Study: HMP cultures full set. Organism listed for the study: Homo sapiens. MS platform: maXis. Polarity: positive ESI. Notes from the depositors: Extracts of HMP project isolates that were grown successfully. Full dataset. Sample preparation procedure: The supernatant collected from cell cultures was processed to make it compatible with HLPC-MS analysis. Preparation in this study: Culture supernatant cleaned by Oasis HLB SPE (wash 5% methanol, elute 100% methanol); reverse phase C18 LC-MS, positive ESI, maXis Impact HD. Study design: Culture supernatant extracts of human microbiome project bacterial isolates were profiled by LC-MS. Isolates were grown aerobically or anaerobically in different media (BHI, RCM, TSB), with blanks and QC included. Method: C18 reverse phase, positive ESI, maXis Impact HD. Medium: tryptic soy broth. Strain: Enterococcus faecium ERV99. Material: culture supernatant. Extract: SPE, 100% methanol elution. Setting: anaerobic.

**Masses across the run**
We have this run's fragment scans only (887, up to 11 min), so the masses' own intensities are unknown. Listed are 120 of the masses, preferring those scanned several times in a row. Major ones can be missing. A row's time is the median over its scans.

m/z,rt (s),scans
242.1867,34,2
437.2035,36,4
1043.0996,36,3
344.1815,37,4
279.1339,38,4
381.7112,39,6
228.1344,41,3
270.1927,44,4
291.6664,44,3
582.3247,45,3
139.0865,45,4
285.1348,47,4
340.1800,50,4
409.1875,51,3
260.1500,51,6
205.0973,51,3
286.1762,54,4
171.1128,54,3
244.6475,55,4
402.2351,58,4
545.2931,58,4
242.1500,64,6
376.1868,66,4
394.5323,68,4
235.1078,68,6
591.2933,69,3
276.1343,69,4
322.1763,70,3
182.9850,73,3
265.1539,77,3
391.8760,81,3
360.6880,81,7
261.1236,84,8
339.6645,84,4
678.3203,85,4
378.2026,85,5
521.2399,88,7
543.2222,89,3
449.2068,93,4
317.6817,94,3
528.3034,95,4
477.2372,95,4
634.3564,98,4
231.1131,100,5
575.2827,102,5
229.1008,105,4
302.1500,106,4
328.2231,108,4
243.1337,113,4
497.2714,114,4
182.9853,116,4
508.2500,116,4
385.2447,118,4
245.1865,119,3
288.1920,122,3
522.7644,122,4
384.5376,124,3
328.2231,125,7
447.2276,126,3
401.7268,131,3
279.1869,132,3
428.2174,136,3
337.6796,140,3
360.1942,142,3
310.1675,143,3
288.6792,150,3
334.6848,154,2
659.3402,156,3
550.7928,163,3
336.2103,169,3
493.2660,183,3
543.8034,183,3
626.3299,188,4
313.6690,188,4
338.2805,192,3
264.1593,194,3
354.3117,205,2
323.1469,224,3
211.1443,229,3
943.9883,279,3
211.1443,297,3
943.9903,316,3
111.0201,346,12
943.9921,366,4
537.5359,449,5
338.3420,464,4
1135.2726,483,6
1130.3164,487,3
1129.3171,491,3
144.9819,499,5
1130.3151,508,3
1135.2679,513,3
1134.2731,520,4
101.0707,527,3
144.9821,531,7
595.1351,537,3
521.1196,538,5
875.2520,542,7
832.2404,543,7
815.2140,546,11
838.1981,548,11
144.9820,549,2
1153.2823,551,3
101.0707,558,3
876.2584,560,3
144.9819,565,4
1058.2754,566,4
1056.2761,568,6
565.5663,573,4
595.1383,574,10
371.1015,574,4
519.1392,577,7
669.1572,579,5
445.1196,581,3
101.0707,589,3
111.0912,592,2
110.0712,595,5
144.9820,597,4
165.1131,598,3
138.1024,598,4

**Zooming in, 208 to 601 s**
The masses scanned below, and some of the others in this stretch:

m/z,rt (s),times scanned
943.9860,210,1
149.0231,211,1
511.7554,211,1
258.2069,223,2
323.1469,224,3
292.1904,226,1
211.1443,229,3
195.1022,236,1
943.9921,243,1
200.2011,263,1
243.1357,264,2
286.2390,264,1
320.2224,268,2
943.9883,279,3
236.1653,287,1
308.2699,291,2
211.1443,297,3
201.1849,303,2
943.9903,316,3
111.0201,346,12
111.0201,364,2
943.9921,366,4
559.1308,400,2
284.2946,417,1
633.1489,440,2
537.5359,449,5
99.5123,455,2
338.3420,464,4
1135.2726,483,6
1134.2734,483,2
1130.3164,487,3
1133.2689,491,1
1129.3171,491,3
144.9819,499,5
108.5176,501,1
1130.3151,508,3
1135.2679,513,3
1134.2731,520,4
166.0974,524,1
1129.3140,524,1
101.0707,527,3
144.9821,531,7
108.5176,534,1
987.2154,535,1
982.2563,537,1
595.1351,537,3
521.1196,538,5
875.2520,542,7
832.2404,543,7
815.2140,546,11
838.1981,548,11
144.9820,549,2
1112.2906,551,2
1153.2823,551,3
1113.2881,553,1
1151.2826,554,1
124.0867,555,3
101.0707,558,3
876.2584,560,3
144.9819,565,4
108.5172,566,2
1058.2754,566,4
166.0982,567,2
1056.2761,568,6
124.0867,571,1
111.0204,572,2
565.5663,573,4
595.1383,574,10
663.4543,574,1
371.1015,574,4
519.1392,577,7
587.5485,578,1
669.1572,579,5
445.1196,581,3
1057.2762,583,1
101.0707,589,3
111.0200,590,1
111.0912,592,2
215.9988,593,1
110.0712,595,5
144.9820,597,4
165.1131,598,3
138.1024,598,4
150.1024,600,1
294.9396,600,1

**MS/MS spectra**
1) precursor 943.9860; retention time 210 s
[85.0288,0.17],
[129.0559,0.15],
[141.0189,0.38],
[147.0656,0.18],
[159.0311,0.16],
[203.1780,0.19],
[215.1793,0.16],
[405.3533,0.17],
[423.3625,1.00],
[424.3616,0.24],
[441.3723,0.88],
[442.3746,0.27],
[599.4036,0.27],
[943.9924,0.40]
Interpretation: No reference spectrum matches. No confident formula. Small ions: 141.0189 C6H5O4+, 85.0288 C4H5O2+.

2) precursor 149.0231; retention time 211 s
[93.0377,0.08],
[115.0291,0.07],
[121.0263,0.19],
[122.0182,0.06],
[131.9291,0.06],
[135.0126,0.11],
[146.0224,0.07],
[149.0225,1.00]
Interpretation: The ion is C8H5O3+.

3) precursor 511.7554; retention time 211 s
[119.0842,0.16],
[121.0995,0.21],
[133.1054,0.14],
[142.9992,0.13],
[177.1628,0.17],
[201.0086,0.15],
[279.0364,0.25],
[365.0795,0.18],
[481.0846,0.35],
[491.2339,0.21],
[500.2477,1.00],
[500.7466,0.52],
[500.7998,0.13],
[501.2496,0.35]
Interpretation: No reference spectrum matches. No confident formula.

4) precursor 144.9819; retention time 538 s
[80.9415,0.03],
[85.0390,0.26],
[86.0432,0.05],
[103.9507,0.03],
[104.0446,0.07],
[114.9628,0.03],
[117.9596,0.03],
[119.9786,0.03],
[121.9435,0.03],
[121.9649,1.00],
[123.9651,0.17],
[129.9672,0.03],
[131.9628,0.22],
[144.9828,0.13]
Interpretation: Reads as inorganic or metal-containing ion.

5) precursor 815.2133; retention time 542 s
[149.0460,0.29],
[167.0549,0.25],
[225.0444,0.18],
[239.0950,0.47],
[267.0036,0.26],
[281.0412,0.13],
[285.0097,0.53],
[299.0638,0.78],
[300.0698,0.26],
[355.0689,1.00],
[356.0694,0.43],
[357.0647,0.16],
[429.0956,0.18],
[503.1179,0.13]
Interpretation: Reads as siloxane background ion. A better scan would help confirm this.

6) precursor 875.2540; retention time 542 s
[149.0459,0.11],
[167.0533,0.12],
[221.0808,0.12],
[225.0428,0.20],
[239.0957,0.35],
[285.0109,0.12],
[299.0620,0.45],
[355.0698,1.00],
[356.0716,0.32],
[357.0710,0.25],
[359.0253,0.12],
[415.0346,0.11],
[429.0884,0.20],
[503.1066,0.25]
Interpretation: Reads as siloxane background ion.

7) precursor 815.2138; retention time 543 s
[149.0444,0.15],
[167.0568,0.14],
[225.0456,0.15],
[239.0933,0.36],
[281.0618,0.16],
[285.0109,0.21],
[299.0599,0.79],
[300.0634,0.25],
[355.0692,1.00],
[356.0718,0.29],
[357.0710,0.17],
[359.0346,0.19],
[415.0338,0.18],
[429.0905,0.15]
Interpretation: Reads as siloxane background ion.

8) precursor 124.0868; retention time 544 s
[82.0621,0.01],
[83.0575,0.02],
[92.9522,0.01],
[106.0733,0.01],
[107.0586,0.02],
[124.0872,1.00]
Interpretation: The ion is C6H10N3+. A better scan would help confirm this.

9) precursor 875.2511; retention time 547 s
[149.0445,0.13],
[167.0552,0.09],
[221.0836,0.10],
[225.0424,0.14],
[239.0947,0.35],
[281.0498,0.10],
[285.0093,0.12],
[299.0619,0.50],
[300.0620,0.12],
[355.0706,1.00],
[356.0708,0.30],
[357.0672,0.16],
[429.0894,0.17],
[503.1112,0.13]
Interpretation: Reads as siloxane background ion.

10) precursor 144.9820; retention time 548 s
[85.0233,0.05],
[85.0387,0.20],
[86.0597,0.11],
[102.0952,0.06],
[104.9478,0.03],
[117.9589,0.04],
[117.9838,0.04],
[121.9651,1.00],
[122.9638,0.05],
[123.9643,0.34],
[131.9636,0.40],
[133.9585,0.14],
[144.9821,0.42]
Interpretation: Reads as inorganic or metal-containing ion.

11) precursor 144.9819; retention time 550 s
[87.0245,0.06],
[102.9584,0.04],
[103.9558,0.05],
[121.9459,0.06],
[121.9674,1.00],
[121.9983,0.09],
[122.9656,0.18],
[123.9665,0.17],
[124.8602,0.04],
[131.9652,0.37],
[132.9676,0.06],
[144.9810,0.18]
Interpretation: Reads as inorganic or metal-containing ion.

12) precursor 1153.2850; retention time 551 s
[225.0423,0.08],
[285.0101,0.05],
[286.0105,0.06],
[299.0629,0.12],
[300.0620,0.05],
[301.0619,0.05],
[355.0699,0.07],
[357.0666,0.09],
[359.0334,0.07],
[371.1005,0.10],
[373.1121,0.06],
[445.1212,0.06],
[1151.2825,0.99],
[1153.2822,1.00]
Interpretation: Reads as siloxane background ion. A better scan would help confirm this.

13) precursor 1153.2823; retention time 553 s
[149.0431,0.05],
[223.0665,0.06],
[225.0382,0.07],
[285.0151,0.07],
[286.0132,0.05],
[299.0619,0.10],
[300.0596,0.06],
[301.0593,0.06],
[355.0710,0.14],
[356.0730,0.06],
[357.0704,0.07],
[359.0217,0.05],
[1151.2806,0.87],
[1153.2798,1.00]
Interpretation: Reads as siloxane background ion. A better scan would help confirm this.

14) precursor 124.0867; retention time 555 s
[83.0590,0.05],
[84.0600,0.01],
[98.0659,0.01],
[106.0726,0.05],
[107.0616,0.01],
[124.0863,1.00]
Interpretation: The ion is C6H10N3+.

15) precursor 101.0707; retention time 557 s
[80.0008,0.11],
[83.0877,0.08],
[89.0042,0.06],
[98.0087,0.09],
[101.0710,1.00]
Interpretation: Best ion formula, uncertain: C4H9N2O+.

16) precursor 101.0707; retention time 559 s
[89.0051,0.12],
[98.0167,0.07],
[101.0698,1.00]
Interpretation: Best ion formula, uncertain: C4H9N2O+. A better scan would help confirm this.

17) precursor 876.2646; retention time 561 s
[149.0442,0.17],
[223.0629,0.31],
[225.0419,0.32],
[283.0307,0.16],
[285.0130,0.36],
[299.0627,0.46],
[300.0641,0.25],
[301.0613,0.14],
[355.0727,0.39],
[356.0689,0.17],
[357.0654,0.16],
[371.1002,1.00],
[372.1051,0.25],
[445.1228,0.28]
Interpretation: Reads as siloxane background ion.

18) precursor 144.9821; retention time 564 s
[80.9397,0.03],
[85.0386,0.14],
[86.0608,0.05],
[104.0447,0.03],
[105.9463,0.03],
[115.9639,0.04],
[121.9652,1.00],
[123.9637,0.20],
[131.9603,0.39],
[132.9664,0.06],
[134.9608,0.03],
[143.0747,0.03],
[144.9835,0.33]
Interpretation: Reads as inorganic or metal-containing ion.

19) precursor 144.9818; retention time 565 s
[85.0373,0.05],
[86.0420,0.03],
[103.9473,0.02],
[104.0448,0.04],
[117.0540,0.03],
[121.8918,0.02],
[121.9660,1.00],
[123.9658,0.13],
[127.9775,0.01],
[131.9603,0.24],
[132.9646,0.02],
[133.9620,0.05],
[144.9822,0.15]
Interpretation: Reads as inorganic or metal-containing ion.

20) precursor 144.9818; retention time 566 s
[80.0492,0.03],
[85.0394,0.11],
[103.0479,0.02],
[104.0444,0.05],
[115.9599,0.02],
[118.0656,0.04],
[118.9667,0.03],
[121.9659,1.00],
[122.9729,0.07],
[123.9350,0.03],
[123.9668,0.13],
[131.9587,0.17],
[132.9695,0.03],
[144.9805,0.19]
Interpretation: Reads as inorganic or metal-containing ion.

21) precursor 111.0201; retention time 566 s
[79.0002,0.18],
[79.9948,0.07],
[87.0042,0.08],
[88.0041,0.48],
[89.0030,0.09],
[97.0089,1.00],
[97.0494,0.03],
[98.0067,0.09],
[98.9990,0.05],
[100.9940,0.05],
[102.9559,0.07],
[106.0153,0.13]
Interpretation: Best ion formula, uncertain: C2H8O3P+. A better scan would help confirm this. Much of the strong signal is not assigned to this ion.

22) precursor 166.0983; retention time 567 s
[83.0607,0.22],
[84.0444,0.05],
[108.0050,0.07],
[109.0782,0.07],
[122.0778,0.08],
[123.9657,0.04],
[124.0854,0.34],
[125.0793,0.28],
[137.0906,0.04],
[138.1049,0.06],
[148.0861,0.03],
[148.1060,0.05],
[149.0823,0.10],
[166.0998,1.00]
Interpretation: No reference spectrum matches. No confident formula. Small ions: 84.0444 C4H6NO+, 83.0607 C4H7N2+.

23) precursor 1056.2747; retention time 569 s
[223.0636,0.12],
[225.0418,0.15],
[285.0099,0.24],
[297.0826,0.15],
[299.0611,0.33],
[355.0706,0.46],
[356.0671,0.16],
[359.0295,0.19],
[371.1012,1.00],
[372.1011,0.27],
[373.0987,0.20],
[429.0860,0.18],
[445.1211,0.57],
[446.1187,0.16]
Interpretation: Reads as siloxane background ion.

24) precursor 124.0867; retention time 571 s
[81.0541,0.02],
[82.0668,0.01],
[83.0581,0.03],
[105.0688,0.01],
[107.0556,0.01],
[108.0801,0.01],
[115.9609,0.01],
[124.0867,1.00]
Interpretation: The ion is C6H10N3+.

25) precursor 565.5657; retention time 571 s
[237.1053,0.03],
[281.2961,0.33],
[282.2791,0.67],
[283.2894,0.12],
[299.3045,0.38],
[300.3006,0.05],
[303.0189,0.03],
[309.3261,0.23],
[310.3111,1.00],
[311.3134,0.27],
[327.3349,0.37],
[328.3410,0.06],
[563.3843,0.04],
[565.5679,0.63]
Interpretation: [M+H]+ of C36H72N2O2; probably N-[2-(hexadecanoylamino)ethyl]octadecanamide, CCCCCCCCCCCCCCCCCC(=O)NCCNC(=O)CCCCCCCCCCCCCCC or a near isomer.
Peak assignments: 281.2961: C18H37N2+ | 282.2791: C18H36NO+ | 299.3045: C18H39N2O+ | 309.3261: C20H41N2+ | 310.3111: C20H40NO+ | 327.3349: C20H43N2O+ | 565.5679: precursor

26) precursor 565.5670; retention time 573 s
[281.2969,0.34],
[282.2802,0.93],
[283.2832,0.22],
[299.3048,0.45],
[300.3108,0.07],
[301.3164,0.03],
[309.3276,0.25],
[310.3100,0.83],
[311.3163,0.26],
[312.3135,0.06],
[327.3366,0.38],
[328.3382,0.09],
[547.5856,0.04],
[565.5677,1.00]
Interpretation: [M+H]+ of C36H72N2O2; probably N-[2-(hexadecanoylamino)ethyl]octadecanamide, CCCCCCCCCCCCCCCCCC(=O)NCCNC(=O)CCCCCCCCCCCCCCC or a near isomer.
Peak assignments: 282.2802: C18H36NO+ | 299.3048: C18H39N2O+ | 309.3276: C20H41N2+ | 310.3100: C20H40NO+ | 327.3366: C20H43N2O+ | 565.5677: precursor

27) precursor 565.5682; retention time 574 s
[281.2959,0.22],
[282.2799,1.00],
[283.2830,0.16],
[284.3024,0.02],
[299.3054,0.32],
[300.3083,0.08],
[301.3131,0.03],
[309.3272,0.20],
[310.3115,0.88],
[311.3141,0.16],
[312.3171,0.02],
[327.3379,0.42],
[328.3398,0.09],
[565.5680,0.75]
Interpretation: [M+H]+ of C36H72N2O2; probably N-[2-(hexadecanoylamino)ethyl]octadecanamide, CCCCCCCCCCCCCCCCCC(=O)NCCNC(=O)CCCCCCCCCCCCCCC or a near isomer.
Peak assignments: 281.2959: C18H37N2+ | 282.2799: C18H36NO+ | 299.3054: C18H39N2O+ | 309.3272: C20H41N2+ | 310.3115: C20H40NO+ | 327.3379: C20H43N2O+ | 565.5680: precursor

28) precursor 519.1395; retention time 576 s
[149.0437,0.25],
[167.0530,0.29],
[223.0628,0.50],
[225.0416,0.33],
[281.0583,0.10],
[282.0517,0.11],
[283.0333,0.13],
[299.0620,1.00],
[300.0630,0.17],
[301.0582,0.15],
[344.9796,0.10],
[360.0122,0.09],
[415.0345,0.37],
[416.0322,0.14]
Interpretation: Reads as siloxane background ion.

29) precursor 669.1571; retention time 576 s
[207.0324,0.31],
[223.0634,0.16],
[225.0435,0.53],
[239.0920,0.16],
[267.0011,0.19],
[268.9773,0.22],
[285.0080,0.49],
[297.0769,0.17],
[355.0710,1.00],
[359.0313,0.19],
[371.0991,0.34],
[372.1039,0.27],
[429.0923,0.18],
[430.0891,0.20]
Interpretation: Reads as siloxane background ion. A better scan would help confirm this.

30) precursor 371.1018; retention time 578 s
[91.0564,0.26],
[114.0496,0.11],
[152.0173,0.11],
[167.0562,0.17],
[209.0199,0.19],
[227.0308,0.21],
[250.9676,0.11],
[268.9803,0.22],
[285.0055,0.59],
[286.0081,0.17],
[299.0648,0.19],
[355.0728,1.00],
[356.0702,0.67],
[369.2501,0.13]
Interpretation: Reads as siloxane background ion.

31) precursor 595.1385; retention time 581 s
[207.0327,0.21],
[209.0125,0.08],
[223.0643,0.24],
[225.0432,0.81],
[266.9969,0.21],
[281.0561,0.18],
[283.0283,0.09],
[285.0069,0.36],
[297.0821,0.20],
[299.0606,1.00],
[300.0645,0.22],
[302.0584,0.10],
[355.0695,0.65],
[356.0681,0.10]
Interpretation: Reads as siloxane background ion.

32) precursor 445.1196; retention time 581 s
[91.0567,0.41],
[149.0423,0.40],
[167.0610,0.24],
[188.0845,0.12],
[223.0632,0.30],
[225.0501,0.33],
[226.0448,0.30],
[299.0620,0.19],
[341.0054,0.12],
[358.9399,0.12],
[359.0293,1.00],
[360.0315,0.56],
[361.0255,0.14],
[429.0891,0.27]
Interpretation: Best ion formula, uncertain: C20H26KN2O5S+. A better scan would help confirm this.
Peak assignments: 91.0567: C4H11S+ | 149.0423: C9H9S+ | 188.0845: C10H15KN+ | 226.0448: C14H10OS+• | 299.0620: C14H16KN2OS+ | 361.0255: C14H14KN2O5S+ | 429.0891: C19H22KN2O5S+

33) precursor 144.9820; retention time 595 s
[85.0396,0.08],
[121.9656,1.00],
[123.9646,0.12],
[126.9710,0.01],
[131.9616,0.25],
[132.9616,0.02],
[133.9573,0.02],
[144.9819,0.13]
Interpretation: Reads as inorganic or metal-containing ion.

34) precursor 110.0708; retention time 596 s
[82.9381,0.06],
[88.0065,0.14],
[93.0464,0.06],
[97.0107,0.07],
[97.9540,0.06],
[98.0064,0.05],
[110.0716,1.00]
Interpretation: The ion is C5H8N3+. A better scan would help confirm this.

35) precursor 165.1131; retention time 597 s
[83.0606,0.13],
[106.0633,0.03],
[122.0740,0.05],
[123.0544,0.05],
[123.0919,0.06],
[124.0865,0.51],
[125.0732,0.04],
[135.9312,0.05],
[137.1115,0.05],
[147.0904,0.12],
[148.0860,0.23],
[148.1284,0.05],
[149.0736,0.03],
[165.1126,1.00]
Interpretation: The ion is C8H13N4+. A better scan would help confirm this.
Peak assignments: 83.0606: C4H7N2+ | 123.0919: C7H11N2+ | 124.0865: C6H10N3+ | 148.0860: C8H10N3+ | 165.1126: precursor

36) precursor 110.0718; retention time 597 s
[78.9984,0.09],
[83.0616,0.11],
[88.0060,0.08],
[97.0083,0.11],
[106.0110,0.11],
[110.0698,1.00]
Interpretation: Best ion formula, uncertain: C5H8N3+. A better scan would help confirm this.

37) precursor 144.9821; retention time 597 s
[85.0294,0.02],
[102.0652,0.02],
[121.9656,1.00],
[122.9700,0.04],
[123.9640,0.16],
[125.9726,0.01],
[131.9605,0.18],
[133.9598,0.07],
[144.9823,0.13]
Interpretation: Reads as inorganic or metal-containing ion.

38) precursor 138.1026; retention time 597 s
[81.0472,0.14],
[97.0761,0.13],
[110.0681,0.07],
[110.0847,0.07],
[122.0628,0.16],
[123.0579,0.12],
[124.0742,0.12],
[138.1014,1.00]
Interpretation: Best ion formula, uncertain: C7H12N3+.

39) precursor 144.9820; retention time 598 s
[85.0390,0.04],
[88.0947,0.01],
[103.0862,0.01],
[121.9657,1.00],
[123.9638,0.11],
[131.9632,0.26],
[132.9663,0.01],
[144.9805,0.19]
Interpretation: Reads as inorganic or metal-containing ion.

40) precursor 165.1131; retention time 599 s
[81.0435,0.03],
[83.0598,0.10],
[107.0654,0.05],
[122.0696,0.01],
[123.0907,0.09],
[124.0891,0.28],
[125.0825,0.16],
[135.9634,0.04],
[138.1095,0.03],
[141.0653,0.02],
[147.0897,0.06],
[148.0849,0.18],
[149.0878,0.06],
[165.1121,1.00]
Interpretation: The ion is C8H13N4+. A better scan would help confirm this.

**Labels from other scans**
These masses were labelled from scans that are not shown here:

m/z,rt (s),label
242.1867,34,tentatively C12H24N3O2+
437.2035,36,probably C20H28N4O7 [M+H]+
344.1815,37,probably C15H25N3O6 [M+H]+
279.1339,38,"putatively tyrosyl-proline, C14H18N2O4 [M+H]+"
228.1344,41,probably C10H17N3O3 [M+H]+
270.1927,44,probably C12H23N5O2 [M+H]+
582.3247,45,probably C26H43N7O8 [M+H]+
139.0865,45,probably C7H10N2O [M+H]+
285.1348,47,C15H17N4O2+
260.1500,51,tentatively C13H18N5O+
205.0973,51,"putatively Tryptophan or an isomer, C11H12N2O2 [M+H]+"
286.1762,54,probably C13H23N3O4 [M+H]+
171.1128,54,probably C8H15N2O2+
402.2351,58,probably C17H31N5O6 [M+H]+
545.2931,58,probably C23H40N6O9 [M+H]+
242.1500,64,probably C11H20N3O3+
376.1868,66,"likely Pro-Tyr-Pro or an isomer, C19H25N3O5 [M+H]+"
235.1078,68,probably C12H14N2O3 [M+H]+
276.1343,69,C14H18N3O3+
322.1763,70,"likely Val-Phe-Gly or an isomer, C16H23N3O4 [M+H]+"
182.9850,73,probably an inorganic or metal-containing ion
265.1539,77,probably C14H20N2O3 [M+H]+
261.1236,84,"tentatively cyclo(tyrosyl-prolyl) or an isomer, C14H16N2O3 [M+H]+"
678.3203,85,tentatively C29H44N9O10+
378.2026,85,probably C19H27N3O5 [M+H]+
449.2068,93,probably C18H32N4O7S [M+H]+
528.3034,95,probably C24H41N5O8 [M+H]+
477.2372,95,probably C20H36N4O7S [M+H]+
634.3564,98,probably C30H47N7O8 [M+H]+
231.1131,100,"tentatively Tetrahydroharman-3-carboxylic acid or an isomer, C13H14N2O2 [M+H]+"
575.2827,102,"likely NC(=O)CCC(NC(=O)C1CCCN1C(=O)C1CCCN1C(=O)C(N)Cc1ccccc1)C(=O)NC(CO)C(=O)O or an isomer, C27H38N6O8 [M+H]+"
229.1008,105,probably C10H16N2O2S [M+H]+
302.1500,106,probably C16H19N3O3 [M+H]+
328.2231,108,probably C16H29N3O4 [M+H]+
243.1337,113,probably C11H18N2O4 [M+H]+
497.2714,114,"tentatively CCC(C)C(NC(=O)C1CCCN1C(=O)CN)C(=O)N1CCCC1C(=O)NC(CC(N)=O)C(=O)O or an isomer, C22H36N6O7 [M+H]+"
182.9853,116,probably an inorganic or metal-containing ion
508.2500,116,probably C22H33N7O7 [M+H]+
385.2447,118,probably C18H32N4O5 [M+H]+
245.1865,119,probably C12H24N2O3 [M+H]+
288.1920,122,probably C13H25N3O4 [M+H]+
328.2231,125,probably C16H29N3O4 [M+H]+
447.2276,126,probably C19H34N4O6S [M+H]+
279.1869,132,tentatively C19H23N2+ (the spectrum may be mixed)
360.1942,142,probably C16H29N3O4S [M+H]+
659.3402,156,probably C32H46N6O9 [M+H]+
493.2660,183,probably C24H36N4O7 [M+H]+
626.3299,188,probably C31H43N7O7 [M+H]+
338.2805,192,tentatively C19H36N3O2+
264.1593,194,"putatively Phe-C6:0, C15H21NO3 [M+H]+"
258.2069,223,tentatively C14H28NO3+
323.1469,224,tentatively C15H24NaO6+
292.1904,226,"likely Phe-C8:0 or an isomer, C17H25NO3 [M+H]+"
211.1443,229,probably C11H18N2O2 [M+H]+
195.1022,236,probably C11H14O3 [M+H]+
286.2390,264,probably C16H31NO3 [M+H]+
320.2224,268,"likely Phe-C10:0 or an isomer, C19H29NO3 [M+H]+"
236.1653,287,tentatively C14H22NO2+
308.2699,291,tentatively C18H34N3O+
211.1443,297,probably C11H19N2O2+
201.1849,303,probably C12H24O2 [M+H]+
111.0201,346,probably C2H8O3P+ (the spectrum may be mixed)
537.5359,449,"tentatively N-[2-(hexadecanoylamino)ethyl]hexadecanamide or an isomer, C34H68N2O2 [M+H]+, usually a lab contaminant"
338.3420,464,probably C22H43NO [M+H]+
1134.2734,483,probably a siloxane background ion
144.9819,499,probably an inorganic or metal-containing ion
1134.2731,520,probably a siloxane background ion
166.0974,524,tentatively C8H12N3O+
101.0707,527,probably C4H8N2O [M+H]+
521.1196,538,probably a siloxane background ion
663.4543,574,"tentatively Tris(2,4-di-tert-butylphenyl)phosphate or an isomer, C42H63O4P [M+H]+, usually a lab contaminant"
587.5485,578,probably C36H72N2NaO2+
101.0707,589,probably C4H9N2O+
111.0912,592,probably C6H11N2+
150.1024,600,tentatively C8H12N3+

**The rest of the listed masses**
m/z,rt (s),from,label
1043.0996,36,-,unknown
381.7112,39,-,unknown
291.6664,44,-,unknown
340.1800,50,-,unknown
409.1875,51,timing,probably [2M+H]+ of the molecule that gives 205.0973 (putatively Tryptophan or an isomer)
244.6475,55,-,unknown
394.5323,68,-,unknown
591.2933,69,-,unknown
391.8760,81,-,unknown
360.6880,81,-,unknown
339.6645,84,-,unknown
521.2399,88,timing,probably [2M+H]+ of the molecule that gives 261.1236 (tentatively cyclo(tyrosyl-prolyl) or an isomer)
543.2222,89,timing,probably [2M+Na]+ of the molecule that gives 261.1236 (tentatively cyclo(tyrosyl-prolyl) or an isomer)
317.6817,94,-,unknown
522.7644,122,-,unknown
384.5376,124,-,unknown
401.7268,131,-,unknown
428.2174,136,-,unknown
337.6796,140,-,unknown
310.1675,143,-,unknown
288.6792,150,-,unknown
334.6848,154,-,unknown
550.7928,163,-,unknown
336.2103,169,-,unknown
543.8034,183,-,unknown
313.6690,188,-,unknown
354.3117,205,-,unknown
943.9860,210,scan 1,unknown
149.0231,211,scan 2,probably C8H5O3+
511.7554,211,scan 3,unknown
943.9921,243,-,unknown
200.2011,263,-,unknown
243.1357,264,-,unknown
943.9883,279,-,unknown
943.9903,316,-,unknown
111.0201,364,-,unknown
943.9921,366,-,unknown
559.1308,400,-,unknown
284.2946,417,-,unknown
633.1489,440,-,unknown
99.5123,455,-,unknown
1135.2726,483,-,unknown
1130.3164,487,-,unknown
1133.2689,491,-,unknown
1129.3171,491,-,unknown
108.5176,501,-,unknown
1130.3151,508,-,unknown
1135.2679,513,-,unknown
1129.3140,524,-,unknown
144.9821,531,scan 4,probably an inorganic or metal-containing ion
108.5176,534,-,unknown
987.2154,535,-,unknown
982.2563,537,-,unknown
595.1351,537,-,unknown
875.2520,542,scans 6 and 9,probably a siloxane background ion
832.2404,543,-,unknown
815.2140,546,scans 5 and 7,probably a siloxane background ion
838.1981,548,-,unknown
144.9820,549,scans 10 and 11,probably an inorganic or metal-containing ion
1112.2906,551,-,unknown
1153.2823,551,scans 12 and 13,probably a siloxane background ion
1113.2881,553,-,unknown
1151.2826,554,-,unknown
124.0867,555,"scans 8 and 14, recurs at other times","probably C6H10N3+ (perhaps background, or a peak's tail)"
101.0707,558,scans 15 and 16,tentatively C4H9N2O+
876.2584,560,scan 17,probably a siloxane background ion
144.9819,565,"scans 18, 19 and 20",probably an inorganic or metal-containing ion
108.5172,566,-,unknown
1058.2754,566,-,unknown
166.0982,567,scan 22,unknown
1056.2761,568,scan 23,probably a siloxane background ion
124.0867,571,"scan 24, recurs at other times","probably C6H10N3+ (perhaps background, or a peak's tail)"
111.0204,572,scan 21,tentatively C2H8O3P+ (the spectrum may be mixed)
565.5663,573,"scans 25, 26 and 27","likely N-[2-(hexadecanoylamino)ethyl]octadecanamide or an isomer, C36H72N2O2 [M+H]+, usually a lab contaminant"
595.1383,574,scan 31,probably a siloxane background ion
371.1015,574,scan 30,probably a siloxane background ion
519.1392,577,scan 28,probably a siloxane background ion
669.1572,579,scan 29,probably a siloxane background ion
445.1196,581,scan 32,tentatively C20H26KN2O5S+
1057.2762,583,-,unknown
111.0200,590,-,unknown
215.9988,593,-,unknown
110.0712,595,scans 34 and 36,probably C5H8N3+
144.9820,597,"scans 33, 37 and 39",probably an inorganic or metal-containing ion
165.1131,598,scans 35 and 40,probably C8H13N4+
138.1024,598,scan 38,tentatively C7H12N3+
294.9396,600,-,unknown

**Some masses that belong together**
- At 51 s, 2 masses probably come from one molecule, putatively Tryptophan or an isomer (C11H12N2O2): 205.0973 [M+H]+ and 409.1875 [2M+H]+.
- At 84 s, 3 masses probably come from one molecule, tentatively cyclo(tyrosyl-prolyl) or an isomer (C14H16N2O3): 261.1236 [M+H]+, 521.2399 [2M+H]+ and 543.2222 [2M+Na]+.